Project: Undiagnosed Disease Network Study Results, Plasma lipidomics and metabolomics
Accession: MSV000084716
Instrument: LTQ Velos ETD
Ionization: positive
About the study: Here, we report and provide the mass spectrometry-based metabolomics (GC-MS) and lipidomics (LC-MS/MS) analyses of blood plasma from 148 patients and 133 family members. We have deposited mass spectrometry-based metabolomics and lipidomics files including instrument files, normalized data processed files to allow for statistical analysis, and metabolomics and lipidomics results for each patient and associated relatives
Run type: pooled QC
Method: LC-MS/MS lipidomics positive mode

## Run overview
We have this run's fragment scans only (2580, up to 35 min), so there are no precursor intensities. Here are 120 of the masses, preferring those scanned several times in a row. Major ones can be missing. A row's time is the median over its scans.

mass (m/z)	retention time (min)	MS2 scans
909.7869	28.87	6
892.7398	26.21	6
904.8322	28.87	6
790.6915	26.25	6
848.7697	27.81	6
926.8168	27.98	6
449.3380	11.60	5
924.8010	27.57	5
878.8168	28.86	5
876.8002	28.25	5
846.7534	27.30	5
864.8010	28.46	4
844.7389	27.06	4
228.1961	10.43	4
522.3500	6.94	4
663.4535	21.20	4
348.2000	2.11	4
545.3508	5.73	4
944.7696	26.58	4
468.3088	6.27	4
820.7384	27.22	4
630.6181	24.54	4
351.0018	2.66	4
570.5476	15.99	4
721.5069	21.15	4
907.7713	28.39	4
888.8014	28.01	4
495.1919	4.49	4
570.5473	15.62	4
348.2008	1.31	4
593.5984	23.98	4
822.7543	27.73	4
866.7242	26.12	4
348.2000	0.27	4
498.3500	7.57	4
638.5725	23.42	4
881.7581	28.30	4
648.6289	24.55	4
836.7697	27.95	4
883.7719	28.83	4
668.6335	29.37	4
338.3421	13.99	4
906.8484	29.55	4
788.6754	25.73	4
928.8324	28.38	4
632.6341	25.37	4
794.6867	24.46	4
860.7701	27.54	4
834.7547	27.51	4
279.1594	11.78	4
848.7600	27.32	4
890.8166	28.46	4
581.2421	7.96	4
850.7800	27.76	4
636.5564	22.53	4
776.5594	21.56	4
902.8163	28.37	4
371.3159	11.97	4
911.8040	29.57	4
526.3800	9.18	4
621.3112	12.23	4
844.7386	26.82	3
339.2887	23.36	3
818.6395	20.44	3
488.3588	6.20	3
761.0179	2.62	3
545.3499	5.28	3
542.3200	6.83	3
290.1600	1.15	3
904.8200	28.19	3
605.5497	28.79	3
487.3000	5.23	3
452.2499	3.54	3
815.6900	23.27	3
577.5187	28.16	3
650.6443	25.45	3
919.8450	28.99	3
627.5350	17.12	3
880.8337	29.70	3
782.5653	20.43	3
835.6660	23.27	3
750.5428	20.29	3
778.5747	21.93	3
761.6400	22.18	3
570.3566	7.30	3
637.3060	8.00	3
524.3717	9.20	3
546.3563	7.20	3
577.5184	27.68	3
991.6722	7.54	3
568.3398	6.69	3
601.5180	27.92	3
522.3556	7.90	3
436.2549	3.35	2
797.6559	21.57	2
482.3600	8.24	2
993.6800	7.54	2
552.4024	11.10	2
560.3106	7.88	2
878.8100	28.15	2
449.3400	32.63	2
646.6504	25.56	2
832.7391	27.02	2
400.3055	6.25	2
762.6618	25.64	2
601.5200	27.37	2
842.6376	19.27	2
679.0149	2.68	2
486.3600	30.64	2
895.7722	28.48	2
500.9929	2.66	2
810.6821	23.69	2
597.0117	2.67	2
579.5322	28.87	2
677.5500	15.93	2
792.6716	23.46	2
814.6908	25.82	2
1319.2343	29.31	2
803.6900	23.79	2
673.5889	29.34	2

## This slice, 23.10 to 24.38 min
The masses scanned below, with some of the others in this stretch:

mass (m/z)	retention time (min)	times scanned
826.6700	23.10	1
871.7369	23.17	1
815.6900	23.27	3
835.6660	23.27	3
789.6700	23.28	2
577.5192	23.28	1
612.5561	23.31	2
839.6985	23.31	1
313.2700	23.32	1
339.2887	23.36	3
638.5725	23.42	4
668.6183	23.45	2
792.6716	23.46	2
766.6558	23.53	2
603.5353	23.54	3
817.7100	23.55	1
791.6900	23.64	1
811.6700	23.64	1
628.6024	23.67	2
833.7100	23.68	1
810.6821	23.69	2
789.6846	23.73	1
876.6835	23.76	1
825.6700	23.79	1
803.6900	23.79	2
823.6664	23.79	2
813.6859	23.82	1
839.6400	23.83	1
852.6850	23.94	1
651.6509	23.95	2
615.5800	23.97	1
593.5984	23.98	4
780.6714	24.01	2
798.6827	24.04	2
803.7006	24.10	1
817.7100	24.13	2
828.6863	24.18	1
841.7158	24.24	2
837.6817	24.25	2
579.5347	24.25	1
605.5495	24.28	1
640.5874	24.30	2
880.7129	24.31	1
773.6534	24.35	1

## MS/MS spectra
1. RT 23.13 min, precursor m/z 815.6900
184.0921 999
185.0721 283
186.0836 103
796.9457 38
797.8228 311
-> Ion formula probably C47H94N2O6P+. What was isolated is the M+2 isotope of that ion.

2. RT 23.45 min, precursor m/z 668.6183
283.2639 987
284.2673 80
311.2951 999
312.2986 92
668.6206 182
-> Ion formula C41H82NO5+; adduct and structure open. This scan alone may not settle the call.
Annotated peaks:
m/z 283.2639 C18H35O2+
m/z 311.2951 C20H39O2+
m/z 668.6206 precursor

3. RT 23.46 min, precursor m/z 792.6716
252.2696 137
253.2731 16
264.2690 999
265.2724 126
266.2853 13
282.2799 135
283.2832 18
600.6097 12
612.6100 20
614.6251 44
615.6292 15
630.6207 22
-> Likely the lipid HexCer 42:2;O2 (C48H91NO8, [M+H-H2O]+).
Annotated peaks:
m/z 252.2696 C17H34N+
m/z 264.2690 C18H34N+
m/z 282.2799 C18H36NO+
m/z 614.6251 C42H80NO+ (C6H10O6 lost)

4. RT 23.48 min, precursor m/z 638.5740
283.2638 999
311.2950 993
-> Ion C39H76NO5+, likely [M+NH4]+ of C39H72O5; structure open. This scan alone may not settle the call.
Annotated peaks:
m/z 283.2638 C18H35O2+
m/z 311.2950 C20H39O2+

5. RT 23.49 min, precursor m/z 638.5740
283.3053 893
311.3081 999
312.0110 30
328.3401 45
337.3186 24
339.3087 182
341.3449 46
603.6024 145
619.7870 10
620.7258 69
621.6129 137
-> Ion formula C39H76NO5+; adduct and structure open. This scan alone may not settle the call. Much of the strong signal is not assigned to this ion.

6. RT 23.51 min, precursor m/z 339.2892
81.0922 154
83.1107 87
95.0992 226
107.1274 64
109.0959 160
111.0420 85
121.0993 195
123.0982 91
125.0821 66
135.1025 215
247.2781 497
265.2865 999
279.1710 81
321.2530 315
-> Ion formula probably C21H39O3+. This scan alone may not settle the call.

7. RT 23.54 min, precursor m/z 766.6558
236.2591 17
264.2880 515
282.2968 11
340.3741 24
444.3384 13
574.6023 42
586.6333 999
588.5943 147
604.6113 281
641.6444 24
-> Ion formula C46H88NO7+; adduct and structure open. This scan alone may not settle the call.

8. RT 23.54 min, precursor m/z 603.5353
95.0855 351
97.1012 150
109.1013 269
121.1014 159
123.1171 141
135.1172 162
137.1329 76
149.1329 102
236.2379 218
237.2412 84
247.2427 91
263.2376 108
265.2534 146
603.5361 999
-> Ion C39H71O4+, likely [M+H-H2O]+ of C39H72O5; structure open.
Annotated peaks:
m/z 95.0855 C7H11+
m/z 97.1012 C7H13+
m/z 109.1013 C8H13+
m/z 121.1014 C9H13+
m/z 123.1171 C9H15+
m/z 135.1172 C10H15+
m/z 137.1329 C10H17+
m/z 149.1329 C11H17+
m/z 247.2427 C18H31+
m/z 263.2376 C18H31O+
m/z 265.2534 C18H33O+
m/z 603.5361 precursor

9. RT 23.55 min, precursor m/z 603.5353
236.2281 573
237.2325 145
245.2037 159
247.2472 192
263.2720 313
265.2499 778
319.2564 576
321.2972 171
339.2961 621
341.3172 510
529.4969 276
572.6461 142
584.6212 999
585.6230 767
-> Ion formula probably C39H71O4+.

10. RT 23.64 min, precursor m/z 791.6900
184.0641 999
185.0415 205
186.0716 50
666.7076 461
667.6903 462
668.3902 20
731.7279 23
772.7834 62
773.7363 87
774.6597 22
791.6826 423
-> A weak lead: SM 40:0;O2, C45H93N2O6P, [M+H]+. What was isolated is the M+2 isotope of that ion.

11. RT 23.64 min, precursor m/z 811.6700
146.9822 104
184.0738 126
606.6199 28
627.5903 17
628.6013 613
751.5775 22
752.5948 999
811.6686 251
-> Likely the lipid SM 40:0;O2 (C45H93N2O6P, [M+Na]+).
Annotated peaks:
m/z 146.9822 C2H5NaO4P+
m/z 752.5948 C42H84NNaO6P+ (C3H9N lost)
m/z 811.6686 precursor

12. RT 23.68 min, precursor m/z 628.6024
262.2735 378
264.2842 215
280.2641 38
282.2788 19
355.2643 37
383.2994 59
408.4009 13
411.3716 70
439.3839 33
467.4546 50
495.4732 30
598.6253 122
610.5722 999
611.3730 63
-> Ion formula C42H78NO2+; adduct and structure open. This scan alone may not settle the call.

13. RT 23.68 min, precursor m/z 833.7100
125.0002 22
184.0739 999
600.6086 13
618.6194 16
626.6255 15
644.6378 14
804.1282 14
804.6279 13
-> Ion C47H98N2O7P+, likely [M+H]+ of C47H97N2O7P; structure open. This scan alone may not settle the call.
Annotated peaks:
m/z 184.0739 C5H15NO4P+

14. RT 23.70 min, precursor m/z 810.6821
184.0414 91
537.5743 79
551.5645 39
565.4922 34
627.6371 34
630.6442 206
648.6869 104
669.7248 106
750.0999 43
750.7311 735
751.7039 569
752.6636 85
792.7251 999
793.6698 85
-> Ion formula probably C48H92NO8+. This scan alone may not settle the call. Much of the strong signal is not assigned to this ion.

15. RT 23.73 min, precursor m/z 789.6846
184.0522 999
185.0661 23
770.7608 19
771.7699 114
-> A weak lead: SM 40:0;O2, C45H93N2O6P, [M+H]+.

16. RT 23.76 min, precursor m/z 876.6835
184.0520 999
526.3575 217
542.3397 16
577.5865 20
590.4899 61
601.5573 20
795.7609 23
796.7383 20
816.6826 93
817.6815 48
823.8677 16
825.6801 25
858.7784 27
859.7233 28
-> Likely the lipid PC O-44:6 (C52H94NO7P, [M+H]+). This scan alone may not settle the call.
Annotated peaks:
m/z 590.4899 C33H69NO5P+
m/z 817.6815 C51H94O5P+ (CHNO2 lost)

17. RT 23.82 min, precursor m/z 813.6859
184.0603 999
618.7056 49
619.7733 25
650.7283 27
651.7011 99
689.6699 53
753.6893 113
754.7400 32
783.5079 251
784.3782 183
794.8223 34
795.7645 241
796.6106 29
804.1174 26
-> Ion formula probably C47H94N2O6P+. This scan alone may not settle the call.

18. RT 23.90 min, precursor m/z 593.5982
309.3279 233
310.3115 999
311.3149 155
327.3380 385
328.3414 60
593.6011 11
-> Likely CCCCCCCCCCCCCCCCCC(=O)NCCNC(=O)CCCCCCCCCCCCCCCCC or a close isomer (C38H76N2O2, [M+H]+).
Annotated peaks:
m/z 309.3279 C20H41N2+
m/z 310.3115 C20H40NO+
m/z 327.3380 C20H43N2O+
m/z 593.6011 precursor

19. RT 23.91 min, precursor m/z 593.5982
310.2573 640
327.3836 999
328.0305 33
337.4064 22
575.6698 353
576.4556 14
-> Ion formula probably C38H77N2O2+. This scan alone may not settle the call.

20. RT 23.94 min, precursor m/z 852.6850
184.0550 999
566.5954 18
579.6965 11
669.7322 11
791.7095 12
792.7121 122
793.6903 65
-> Ion formula probably C50H95NO7P+. This scan alone may not settle the call.

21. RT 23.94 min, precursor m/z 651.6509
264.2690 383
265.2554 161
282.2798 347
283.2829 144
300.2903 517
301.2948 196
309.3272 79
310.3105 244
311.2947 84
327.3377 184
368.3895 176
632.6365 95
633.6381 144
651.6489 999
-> Likely inorganic or metal-containing ion. This scan alone may not settle the call.

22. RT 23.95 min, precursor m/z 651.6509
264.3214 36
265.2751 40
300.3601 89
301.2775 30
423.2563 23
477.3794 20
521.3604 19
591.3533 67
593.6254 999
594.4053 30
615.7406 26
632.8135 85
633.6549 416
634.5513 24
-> Likely inorganic or metal-containing ion. This scan alone may not settle the call.

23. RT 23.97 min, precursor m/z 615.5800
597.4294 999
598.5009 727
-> Elutes with scan 18, and together they fit one molecule, C38H76N2O2, as [M+H]+ there and [M+Na]+ here. That would make the ion C38H76N2NaO2+.

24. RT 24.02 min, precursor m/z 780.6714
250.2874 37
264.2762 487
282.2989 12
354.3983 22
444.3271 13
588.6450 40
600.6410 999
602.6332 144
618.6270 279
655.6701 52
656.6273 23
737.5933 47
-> Ion formula probably C47H90NO7+. This scan alone may not settle the call.

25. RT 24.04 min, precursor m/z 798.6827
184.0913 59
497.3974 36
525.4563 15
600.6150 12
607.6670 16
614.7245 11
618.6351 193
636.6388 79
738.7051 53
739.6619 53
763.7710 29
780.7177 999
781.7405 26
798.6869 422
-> Ion formula probably C47H92NO8+. Another ion of the same compound would help confirm this.

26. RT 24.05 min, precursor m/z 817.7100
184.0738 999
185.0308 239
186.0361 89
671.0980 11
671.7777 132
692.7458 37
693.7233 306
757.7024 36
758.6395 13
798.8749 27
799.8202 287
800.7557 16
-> Ion formula probably C47H96N2O6P+. What was isolated is the M+2 isotope of that ion.

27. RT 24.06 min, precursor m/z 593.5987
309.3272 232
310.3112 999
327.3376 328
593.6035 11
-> Likely CCCCCCCCCCCCCCCCCC(=O)NCCNC(=O)CCCCCCCCCCCCCCCCC or a close isomer (C38H76N2O2, [M+H]+).
Annotated peaks:
m/z 309.3272 C20H41N2+
m/z 310.3112 C20H40NO+
m/z 327.3376 C20H43N2O+
m/z 593.6035 precursor

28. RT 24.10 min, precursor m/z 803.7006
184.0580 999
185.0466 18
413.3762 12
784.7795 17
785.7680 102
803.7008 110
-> Ion formula probably C46H96N2O6P+. This scan alone may not settle the call. Much of the strong signal is not assigned to this ion.

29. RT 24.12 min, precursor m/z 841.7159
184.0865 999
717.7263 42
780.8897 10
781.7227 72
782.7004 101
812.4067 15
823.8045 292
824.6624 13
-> Likely the lipid SM 44:2;O2 (C49H97N2O6P, [M+H]+). This scan alone may not settle the call.
Annotated peaks:
m/z 717.7263 C47H93N2O2+ (C2H5O4P lost)

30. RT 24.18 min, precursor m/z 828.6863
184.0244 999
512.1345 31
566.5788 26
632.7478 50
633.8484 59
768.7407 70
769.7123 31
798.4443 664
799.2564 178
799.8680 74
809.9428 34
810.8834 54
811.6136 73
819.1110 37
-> Ion formula probably C48H95NO7P+. This scan alone may not settle the call.

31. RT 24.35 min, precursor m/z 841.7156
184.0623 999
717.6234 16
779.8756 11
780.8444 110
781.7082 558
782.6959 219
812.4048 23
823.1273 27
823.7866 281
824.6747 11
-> Likely the lipid SM 44:2;O2 (C49H97N2O6P, [M+H]+). This scan alone may not settle the call.
Annotated peaks:
m/z 184.0623 C11H8N2O+•

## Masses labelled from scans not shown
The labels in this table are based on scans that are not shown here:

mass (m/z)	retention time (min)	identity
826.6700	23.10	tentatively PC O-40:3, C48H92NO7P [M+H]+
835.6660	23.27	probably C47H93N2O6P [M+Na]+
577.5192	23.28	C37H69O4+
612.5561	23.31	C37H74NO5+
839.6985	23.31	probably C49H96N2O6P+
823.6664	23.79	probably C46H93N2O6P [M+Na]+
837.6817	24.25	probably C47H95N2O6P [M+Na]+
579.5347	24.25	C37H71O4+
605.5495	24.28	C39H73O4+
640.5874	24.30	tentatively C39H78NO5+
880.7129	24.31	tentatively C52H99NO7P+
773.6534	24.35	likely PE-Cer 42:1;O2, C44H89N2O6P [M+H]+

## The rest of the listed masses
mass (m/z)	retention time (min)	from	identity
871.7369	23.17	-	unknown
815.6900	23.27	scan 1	perhaps an isotope peak of C47H94N2O6P+
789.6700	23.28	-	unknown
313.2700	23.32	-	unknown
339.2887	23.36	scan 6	tentatively C21H39O3+
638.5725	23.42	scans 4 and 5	probably C39H72O5 [M+NH4]+
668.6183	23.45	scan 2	probably C41H82NO5+
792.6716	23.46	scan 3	likely HexCer 42:2;O2, C48H91NO8 [M+H-H2O]+
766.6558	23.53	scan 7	probably C46H88NO7+
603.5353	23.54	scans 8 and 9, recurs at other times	probably C39H72O5 [M+H-H2O]+ (perhaps background, or a peak's tail)
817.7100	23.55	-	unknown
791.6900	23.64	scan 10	perhaps an isotope peak of C45H94N2O6P+
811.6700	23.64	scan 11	likely SM 40:0;O2, C45H93N2O6P [M+Na]+
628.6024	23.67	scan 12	probably C42H78NO2+
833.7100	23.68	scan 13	probably C47H97N2O7P [M+H]+
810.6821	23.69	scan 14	tentatively C48H92NO8+ (the spectrum may be mixed)
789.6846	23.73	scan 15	tentatively SM 40:0;O2, C45H93N2O6P [M+H]+
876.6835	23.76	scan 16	likely PC O-44:6, C52H94NO7P [M+H]+
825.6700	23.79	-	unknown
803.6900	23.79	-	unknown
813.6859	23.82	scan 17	tentatively C47H94N2O6P+
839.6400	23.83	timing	probably [M+K]+ of the molecule that gives 823.6664 (C46H93N2O6P)
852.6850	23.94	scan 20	tentatively C50H95NO7P+
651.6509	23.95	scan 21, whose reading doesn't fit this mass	unknown
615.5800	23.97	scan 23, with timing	probably [M+Na]+ of the molecule that gives 593.5984 (C38H76N2O2), usually a lab contaminant
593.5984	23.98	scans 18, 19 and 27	likely CCCCCCCCCCCCCCCCCC(=O)NCCNC(=O)CCCCCCCCCCCCCCCCC or an isomer, C38H76N2O2 [M+H]+, usually a lab contaminant
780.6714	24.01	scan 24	tentatively C47H90NO7+
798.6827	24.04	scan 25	tentatively C47H92NO8+
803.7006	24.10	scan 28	tentatively C46H96N2O6P+ (the spectrum may be mixed)
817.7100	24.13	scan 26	perhaps an isotope peak of C47H96N2O6P+
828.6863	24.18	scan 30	tentatively C48H95NO7P+
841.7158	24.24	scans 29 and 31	likely SM 44:2;O2, C49H97N2O6P [M+H]+

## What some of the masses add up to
- At 23.79 min, 2 masses probably come from one molecule, C46H93N2O6P: 823.6664 [M+Na]+ and 839.6400 [M+K]+.
- At 23.98 min, 2 masses probably come from one molecule, likely CCCCCCCCCCCCCCCCCC(=O)NCCNC(=O)CCCCCCCCCCCCCCCCC or an isomer (C38H76N2O2), usually a lab contaminant: 593.5984 [M+H]+ and 615.5800 [M+Na]+.